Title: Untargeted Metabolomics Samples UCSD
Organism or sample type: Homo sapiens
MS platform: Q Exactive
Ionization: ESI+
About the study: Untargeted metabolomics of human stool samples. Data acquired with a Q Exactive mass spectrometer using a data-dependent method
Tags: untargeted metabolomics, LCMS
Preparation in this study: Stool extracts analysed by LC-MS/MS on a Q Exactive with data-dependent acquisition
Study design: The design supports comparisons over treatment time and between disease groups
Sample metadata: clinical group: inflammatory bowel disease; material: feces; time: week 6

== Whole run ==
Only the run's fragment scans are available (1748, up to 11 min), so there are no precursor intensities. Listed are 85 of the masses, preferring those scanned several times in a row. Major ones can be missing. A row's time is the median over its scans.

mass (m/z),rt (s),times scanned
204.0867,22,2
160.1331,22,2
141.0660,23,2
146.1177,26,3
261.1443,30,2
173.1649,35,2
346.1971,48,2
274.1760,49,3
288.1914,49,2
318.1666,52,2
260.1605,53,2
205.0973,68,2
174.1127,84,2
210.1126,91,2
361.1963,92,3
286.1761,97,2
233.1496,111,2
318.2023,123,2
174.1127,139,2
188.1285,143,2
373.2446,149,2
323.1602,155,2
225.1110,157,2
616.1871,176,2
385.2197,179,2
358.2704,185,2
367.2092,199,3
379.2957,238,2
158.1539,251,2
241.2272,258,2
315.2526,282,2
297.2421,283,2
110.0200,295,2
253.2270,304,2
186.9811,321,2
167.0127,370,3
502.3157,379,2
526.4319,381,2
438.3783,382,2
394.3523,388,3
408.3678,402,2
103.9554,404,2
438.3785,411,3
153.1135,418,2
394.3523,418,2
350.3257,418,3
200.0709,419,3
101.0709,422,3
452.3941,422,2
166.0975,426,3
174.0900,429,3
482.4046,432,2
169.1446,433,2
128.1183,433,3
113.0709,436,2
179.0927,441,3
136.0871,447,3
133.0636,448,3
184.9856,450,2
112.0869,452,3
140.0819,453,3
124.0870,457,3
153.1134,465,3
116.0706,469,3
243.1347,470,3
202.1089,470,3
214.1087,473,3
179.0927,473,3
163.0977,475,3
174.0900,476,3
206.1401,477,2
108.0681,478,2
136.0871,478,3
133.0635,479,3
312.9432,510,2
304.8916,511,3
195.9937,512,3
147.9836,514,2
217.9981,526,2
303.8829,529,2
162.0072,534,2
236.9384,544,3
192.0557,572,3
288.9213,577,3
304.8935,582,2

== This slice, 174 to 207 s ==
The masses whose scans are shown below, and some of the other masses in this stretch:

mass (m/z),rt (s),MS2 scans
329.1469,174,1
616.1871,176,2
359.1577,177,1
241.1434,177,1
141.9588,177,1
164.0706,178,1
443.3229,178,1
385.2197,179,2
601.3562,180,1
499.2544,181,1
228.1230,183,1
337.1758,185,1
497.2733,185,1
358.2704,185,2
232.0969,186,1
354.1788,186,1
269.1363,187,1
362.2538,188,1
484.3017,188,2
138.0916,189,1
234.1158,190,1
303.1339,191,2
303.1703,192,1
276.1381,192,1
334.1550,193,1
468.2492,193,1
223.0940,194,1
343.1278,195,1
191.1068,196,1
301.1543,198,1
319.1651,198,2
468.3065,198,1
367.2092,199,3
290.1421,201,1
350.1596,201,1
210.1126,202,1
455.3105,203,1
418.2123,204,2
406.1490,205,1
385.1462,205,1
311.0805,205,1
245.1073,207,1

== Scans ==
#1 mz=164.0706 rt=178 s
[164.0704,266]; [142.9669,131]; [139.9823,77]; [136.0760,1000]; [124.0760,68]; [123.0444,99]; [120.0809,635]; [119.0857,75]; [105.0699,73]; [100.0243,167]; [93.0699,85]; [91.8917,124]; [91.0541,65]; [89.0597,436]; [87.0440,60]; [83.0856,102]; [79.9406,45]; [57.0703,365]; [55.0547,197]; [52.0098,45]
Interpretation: The ion is C9H10NO2+. Estimated probability 0.95.
Peaks: 164.0704 = C9H10NO2+ (precursor) | 136.0760 = C8H10NO+ loss of CO | 123.0444 = C7H7O2+ loss of C2H3N | 120.0809 = C8H10N+ loss of CO2 | 105.0699 = C8H9+ loss of CHNO2 | 93.0699 = C7H9+ loss of C2HNO2 | 91.0541 = C7H7+ loss of C2H3NO2 | 87.0440 = C4H7O2+ loss of C5H3N | 55.0547 = C4H7+

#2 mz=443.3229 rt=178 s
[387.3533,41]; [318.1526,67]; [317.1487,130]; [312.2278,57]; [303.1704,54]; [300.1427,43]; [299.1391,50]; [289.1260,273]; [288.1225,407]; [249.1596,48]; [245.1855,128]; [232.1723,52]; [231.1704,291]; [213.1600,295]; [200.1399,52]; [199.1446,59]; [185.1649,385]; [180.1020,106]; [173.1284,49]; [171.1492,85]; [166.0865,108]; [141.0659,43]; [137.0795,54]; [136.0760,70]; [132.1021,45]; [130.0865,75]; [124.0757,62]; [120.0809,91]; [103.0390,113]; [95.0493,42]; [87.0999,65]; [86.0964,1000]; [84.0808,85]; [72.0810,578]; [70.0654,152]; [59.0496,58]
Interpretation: C22H43N4O5+; most likely C22H42N4O5 as [M+H]+. No structure assigned. Estimated probability 0.92. Class: Polypeptides.
Peaks: 312.2278 = C16H30N3O3+ | 245.1855 = C12H25N2O3+ | 231.1704 = C11H23N2O3+ | 213.1600 = C11H21N2O2+ | 200.1399 = C9H18N3O2+ | 199.1446 = C10H19N2O2+ | 185.1649 = C10H21N2O+ | 180.1020 = C10H14NO2+ | 173.1284 = C8H17N2O2+ | 171.1492 = C9H19N2O+ | 166.0865 = C9H12NO2+ | 141.0659 = C6H9N2O2+ | 136.0760 = C8H10NO+ | 132.1021 = C6H14NO2+ | 130.0865 = C6H12NO2+ | 124.0757 = C7H10NO+ | 120.0809 = C8H10N+ | 103.0390 = C4H7O3+ | 95.0493 = C6H7O+ | 86.0964 = C5H12N+ | 84.0808 = C5H10N+ | 72.0810 = C4H10N+ | 70.0654 = C4H8N+ | 59.0496 = C3H7O+

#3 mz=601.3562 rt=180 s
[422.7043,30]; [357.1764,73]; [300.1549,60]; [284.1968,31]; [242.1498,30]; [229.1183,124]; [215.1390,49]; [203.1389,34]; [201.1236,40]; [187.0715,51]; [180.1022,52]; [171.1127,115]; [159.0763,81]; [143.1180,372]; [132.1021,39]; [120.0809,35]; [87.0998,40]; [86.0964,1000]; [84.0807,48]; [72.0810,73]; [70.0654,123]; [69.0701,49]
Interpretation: C27H49N6O9+; most likely C27H48N6O9 as [M+H]+. No structure assigned. Estimated probability 0.77.
Peaks: 357.1764 = C15H25N4O6+ | 300.1549 = C13H22N3O5+ | 229.1183 = C10H17N2O4+ | 215.1390 = C10H19N2O3+ | 201.1236 = C9H17N2O3+ | 187.0715 = C7H11N2O4+ | 180.1022 = C10H14NO2+ | 171.1127 = C8H15N2O2+ | 159.0763 = C6H11N2O3+ | 143.1180 = C7H15N2O+ | 86.0964 = C5H12N+ | 84.0807 = C5H10N+ | 72.0810 = C4H10N+ | 70.0654 = C4H8N+ | 69.0701 = C5H9+

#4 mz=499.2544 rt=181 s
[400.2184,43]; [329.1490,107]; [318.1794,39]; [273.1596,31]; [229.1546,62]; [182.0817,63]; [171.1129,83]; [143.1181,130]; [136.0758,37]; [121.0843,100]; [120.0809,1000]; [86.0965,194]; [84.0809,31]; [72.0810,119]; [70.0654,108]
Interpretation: C26H35N4O6+; most likely C26H34N4O6 as [M+H]+. No structure assigned. Estimated probability 0.99. Class: Polypeptides.
Peaks: 329.1490 = C18H21N2O4+ | 229.1546 = C11H21N2O3+ | 182.0817 = C9H12NO3+ | 171.1129 = C8H15N2O2+ | 143.1181 = C7H15N2O+ | 120.0809 = C8H10N+ | 86.0965 = C5H12N+ | 72.0810 = C4H10N+ | 70.0654 = C4H8N+
Chance of each structure for C26H34N4O6 [M+H]+: CC(C)CC(NC(=O)CN)C(=O)NC(Cc1ccccc1)C(=O)NC(Cc1ccc(O)cc1)C(=O)O (in silico), p=6% | CCC(C)C(NC(=O)CN)C(=O)NC(Cc1ccccc1)C(=O)NC(Cc1ccc(O)cc1)C(=O)O (in silico), p=4% | none of these, p=90%

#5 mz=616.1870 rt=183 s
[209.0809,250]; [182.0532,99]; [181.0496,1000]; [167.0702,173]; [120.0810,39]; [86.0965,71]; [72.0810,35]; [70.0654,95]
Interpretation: C26H34NO16+; most likely C26H30O16 as [M+NH4]+. No structure assigned. Estimated probability 0.91.
Peaks: 209.0809 = C11H13O4+ | 181.0496 = C9H9O4+ | 167.0702 = C9H11O3+

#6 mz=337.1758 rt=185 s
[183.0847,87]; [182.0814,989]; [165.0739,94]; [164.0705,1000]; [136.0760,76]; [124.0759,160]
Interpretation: Best ion formula, uncertain: C17H25N2O5+. This ion alone may not settle the call. Estimated probability 0.78.
Peaks: 182.0814 = C9H12NO3+ | 164.0705 = C9H10NO2+ | 136.0760 = C8H10NO+ | 124.0759 = C7H10NO+

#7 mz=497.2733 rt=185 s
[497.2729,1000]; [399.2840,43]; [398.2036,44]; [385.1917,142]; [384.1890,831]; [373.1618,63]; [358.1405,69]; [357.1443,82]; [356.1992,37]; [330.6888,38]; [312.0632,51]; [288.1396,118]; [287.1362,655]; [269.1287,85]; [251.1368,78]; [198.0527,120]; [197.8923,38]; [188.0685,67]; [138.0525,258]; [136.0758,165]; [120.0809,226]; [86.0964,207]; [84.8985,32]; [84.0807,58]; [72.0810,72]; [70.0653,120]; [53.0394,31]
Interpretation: C25H38N4NaO5+; most likely C25H38N4O5 as [M+Na]+. No structure assigned. Estimated probability 0.97. Class: Polypeptides.
Peaks: 497.2729 = C25H38N4NaO5+ (precursor) | 384.1890 = C19H27N3NaO4+ | 358.1405 = C18H20N3O5+ | 357.1443 = C19H21N2O5+ | 269.1287 = C16H17N2O2+ | 251.1368 = C11H20N2NaO3+ | 198.0527 = C10H9NNaO2+ | 188.0685 = C9H11NNaO2+ | 138.0525 = C5H9NNaO2+ | 136.0758 = C8H10NO+ | 120.0809 = C8H10N+ | 86.0964 = C5H12N+ | 84.0807 = C5H10N+ | 72.0810 = C4H10N+ | 70.0653 = C4H8N+
Chance of each structure for C25H38N4O5 [M+Na]+: CCC(C)C(NC(=O)C1CCCN1C(=O)C(Cc1ccccc1)NC(=O)C(N)C(C)C)C(=O)O (in silico), p=7% | CC(C)CC(NC(=O)C1CCCN1C(=O)C(Cc1ccccc1)NC(=O)C(N)C(C)C)C(=O)O (in silico), p=6% | none of these, p=87%

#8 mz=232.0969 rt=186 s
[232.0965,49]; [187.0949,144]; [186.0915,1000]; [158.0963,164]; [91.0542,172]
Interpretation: C13H14NO3+; most likely C13H13NO3 as [M+H]+. No structure assigned. Estimated probability 0.89.
Peaks: 232.0965 = C13H14NO3+ (precursor) | 186.0915 = C12H12NO+ loss of CH2O2 | 158.0963 = C11H12N+ loss of C2H2O3 | 91.0542 = C7H7+

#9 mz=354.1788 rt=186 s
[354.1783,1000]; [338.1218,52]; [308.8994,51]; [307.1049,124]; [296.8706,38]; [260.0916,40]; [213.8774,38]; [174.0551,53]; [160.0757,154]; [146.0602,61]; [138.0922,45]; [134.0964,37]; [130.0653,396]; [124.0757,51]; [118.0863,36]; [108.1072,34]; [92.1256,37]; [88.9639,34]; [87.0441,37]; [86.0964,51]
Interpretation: Best ion formula, uncertain: C18H25N3NaO3+. This ion alone may not settle the call. Estimated probability 0.75.
Peaks: 354.1783 = C18H25N3NaO3+ (precursor) | 174.0551 = C10H8NO2+ | 160.0757 = C10H10NO+ | 146.0602 = C9H8NO+ | 138.0922 = C8H12NO+ | 134.0964 = C9H12N+ | 130.0653 = C9H8N+ | 124.0757 = C7H10NO+ | 118.0863 = C5H12NO2+ | 87.0441 = C4H7O2+ | 86.0964 = C5H12N+

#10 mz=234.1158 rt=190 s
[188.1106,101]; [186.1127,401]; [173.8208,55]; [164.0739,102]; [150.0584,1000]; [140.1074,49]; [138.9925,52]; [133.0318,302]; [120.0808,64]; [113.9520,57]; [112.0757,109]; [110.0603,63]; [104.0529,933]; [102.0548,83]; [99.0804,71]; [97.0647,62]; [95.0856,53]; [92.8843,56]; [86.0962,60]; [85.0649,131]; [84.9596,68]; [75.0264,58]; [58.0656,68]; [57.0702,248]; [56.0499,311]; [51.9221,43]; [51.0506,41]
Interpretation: C10H20NO3S+; most likely C10H19NO3S as [M+H]+. No structure assigned. Estimated probability 0.97. Class: Carboxylic acids and derivatives.
Peaks: 188.1106 = C9H18NOS+ loss of CH2O2 | 186.1127 = C9H16NO3+ loss of CH4S | 164.0739 = C6H14NO2S+ loss of C4H6O | 150.0584 = C5H12NO2S+ loss of C5H8O | 140.1074 = C8H14NO+ loss of C2H6O2S | 133.0318 = C5H9O2S+ | 120.0808 = C8H10N+ | 112.0757 = C6H10NO+ | 110.0603 = C6H8NO+ | 104.0529 = C4H10NS+ | 102.0548 = C4H8NO2+ | 99.0804 = C6H11O+ | 97.0647 = C6H9O+ | 95.0856 = C7H11+ | 86.0962 = C5H12N+ | 85.0649 = C5H9O+ | 75.0264 = C3H7S+ | 58.0656 = C3H8N+ | 57.0702 = C4H9+ | 56.0499 = C3H6N+

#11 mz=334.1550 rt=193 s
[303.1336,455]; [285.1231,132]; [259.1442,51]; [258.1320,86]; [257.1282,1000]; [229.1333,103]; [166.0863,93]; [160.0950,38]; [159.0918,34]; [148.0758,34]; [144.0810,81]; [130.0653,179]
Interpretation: [M+H]+ of C20H19N3O2; best candidate, uncertain: O=C(O)C(Cc1c[nH]c2ccccc12)NCc1c[nH]c2ccccc12. Estimated probability 0.54.
Peaks: 257.1282 = C15H17N2O2+ loss of C5H3N | 229.1333 = C14H17N2O+ | 166.0863 = C9H12NO2+ | 144.0810 = C10H10N+ | 130.0653 = C9H8N+
Chance of each structure for C20H19N3O2 [M+H]+: O=C(O)C(Cc1c[nH]c2ccccc12)NCc1c[nH]c2ccccc12, p=54% | none of these, p=46%

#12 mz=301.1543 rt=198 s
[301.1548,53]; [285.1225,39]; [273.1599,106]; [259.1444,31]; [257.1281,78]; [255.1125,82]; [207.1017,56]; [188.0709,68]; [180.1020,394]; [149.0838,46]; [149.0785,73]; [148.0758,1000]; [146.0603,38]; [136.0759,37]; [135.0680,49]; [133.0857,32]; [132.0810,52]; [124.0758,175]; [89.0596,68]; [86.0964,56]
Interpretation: The ion is C17H21N2O3+. Estimated probability 0.97.
Peaks: 301.1548 = C17H21N2O3+ (precursor) | 273.1599 = C16H21N2O2+ loss of CO | 257.1281 = C15H17N2O2+ loss of C2H4O | 255.1125 = C15H15N2O2+ loss of C2H6O | 207.1017 = C12H15O3+ loss of C5H6N2 | 188.0709 = C11H10NO2+ | 180.1020 = C10H14NO2+ | 148.0758 = C9H10NO+ | 132.0810 = C9H10N+ | 124.0758 = C7H10NO+ | 86.0964 = C5H12N+

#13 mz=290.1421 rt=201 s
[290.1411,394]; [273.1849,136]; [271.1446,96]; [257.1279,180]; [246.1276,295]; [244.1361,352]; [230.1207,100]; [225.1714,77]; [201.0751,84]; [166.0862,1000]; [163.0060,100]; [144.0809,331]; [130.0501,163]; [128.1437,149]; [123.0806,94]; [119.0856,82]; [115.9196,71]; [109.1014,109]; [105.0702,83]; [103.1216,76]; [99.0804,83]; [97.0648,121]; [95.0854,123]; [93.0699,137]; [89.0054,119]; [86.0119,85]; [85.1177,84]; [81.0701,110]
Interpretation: Best ion formula, uncertain: C13H24NO4S+. A better scan would help confirm this. Estimated probability 0.75.
Peaks: 290.1411 = C13H24NO4S+ (precursor) | 244.1361 = C12H22NO2S+ loss of CH2O2 | 230.1207 = C11H20NO2S+ loss of C2H4O2 | 166.0862 = C9H12NO2+ | 163.0060 = C5H7O4S+ | 144.0809 = C10H10N+ | 130.0501 = C5H8NO3+ | 128.1437 = C8H18N+ | 123.0806 = C8H11O+ | 119.0856 = C9H11+ | 109.1014 = C8H13+ | 105.0702 = C8H9+ | 99.0804 = C6H11O+ | 97.0648 = C6H9O+ | 95.0854 = C7H11+ | 93.0699 = C7H9+ | 89.0054 = C3H5OS+ | 81.0701 = C6H9+

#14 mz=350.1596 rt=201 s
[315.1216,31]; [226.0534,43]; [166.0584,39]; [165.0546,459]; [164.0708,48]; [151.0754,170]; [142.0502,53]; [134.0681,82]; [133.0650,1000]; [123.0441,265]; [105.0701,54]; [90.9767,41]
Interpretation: C18H24NO6+; most likely C18H20O6 as [M+NH4]+. No structure assigned. Estimated probability 0.98.
Peaks: 165.0546 = C9H9O3+ | 164.0708 = C9H10NO2+ | 151.0754 = C9H11O2+ | 133.0650 = C9H9O+ | 123.0441 = C7H7O2+ | 105.0701 = C8H9+

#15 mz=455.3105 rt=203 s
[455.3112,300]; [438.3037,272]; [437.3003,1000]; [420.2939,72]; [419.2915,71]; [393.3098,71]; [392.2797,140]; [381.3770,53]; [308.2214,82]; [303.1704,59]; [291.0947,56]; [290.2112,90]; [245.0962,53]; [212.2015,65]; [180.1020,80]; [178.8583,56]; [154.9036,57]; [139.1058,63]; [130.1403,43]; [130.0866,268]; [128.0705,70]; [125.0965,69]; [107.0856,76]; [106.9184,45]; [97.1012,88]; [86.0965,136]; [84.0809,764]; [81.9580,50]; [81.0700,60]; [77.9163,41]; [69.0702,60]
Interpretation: C24H43N2O6+; most likely C24H42N2O6 as [M+H]+. No structure assigned. Estimated probability 0.70.
Peaks: 455.3112 = C24H43N2O6+ (precursor) | 437.3003 = C24H41N2O5+ loss of H2O | 419.2915 = C24H39N2O4+ loss of 2 H2O | 393.3098 = C23H41N2O3+ loss of CH2O3 | 392.2797 = C23H38NO4+ loss of CH5NO2 | 308.2214 = C18H30NO3+ | 290.2112 = C18H28NO2+ | 245.0962 = C18H13O+ | 212.2015 = C13H26NO+ | 180.1020 = C10H14NO2+ | 130.0866 = C6H12NO2+ | 128.0705 = C6H10NO2+ | 125.0965 = C8H13O+ | 107.0856 = C8H11+ | 97.1012 = C7H13+ | 86.0965 = C5H12N+ | 84.0809 = C5H10N+ | 81.0700 = C6H9+ | 69.0702 = C5H9+

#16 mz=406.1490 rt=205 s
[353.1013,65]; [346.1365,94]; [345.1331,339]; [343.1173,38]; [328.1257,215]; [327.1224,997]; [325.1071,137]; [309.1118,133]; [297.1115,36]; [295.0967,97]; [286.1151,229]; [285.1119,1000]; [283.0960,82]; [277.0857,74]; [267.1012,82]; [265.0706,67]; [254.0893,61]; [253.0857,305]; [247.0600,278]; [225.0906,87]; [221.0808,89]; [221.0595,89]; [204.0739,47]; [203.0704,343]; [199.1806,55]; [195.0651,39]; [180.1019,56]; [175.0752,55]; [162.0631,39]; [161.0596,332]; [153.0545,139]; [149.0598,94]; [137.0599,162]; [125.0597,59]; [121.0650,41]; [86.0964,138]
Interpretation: C20H24NO8+; most likely C20H20O8 as [M+NH4]+. No structure assigned. Estimated probability 0.97.
Peaks: 353.1013 = C20H17O6+ loss of 2 H2O + NH3 | 345.1331 = C19H21O6+ loss of CH3NO2 | 327.1224 = C19H19O5+ loss of CH5NO3 | 325.1071 = C19H17O5+ | 309.1118 = C19H17O4+ | 295.0967 = C18H15O4+ | 285.1119 = C17H17O4+ | 283.0960 = C17H15O4+ | 277.0857 = C18H13O3+ | 267.1012 = C17H15O3+ | 265.0706 = C13H13O6+ | 253.0857 = C16H13O3+ | 247.0600 = C13H11O5+ | 225.0906 = C15H13O2+ | 221.0808 = C12H13O4+ | 221.0595 = C15H9O2+ | 203.0704 = C12H11O3+ | 180.1019 = C10H14NO2+ | 175.0752 = C11H11O2+ | 161.0596 = C10H9O2+ | 153.0545 = C8H9O3+ | 149.0598 = C9H9O2+ | 137.0599 = C8H9O2+ | 125.0597 = C7H9O2+ | 121.0650 = C8H9O+
Chance of each structure for C20H20O8 [M+NH4]+: COc1cc(C2Oc3c(OC)cc(CCC(=O)O)cc3C2C(=O)O)ccc1O (in silico), p=12% | COc1cc(C2OC(O)C3C(c4ccc(O)c(OC)c4)OC(=O)C23)ccc1O, p=4% | COc1cc(C2c3cc(O)c(OC)cc3C(CC(=O)O)C2C(=O)O)ccc1O, p=4% | none of these, p=80%

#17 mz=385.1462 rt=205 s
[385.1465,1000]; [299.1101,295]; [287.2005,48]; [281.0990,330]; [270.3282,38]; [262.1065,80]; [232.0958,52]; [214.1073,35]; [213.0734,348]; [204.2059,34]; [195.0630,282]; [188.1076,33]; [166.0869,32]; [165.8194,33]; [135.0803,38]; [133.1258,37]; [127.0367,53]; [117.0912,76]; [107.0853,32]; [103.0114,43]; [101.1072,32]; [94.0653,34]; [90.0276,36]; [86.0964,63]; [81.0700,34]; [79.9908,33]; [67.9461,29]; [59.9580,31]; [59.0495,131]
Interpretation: Low-mass fragments fit 166.0869 C9H12NO2+, 135.0803 C9H11O+, 117.0912 C6H13O2+, 107.0853 C8H11+, 101.1072 C5H13N2+, 94.0653 C6H8N+, 86.0964 C5H12N+, 81.0700 C6H9+, 59.0495 C3H7O+. Formula candidates: C14H21N6O7+ 0.33. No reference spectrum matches.

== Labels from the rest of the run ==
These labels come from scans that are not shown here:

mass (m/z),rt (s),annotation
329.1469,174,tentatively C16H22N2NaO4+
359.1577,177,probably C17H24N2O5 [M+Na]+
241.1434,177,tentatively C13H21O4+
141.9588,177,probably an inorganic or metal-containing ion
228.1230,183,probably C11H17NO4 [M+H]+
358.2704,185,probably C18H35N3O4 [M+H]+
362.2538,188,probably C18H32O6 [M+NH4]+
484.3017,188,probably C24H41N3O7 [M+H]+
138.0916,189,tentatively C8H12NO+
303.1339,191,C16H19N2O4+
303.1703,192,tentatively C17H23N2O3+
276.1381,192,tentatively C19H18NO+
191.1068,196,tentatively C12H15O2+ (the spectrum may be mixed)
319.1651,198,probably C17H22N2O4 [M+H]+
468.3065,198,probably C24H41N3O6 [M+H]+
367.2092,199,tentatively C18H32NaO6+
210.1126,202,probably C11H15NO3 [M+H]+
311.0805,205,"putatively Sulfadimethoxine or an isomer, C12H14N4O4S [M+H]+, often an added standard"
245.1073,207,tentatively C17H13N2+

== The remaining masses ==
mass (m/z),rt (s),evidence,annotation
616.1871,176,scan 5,probably C26H30O16 [M+NH4]+
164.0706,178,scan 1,C9H10NO2+
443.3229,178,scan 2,probably C22H42N4O5 [M+H]+
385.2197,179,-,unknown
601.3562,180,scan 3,probably C27H48N6O9 [M+H]+
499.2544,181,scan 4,probably C26H34N4O6 [M+H]+
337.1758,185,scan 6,tentatively C17H25N2O5+
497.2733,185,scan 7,probably C25H38N4O5 [M+Na]+
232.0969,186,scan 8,probably C13H13NO3 [M+H]+
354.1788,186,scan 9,tentatively C18H25N3NaO3+
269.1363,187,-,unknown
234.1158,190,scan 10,probably C10H19NO3S [M+H]+
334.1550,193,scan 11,"tentatively O=C(O)C(Cc1c[nH]c2ccccc12)NCc1c[nH]c2ccccc12, C20H19N3O2 [M+H]+"
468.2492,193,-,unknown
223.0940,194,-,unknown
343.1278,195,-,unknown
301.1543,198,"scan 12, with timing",probably [M+H-H2O]+ of the molecule that gives 319.1651 (C17H22N2O4)
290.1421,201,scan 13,tentatively C13H24NO4S+
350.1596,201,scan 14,probably C18H20O6 [M+NH4]+
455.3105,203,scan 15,probably C24H42N2O6 [M+H]+
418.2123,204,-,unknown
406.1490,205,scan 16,probably C20H20O8 [M+NH4]+
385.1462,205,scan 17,unknown

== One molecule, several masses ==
- At 198 s, 2 masses probably come from one molecule, C17H22N2O4: 319.1651 [M+H]+ and 301.1543 [M+H-H2O]+.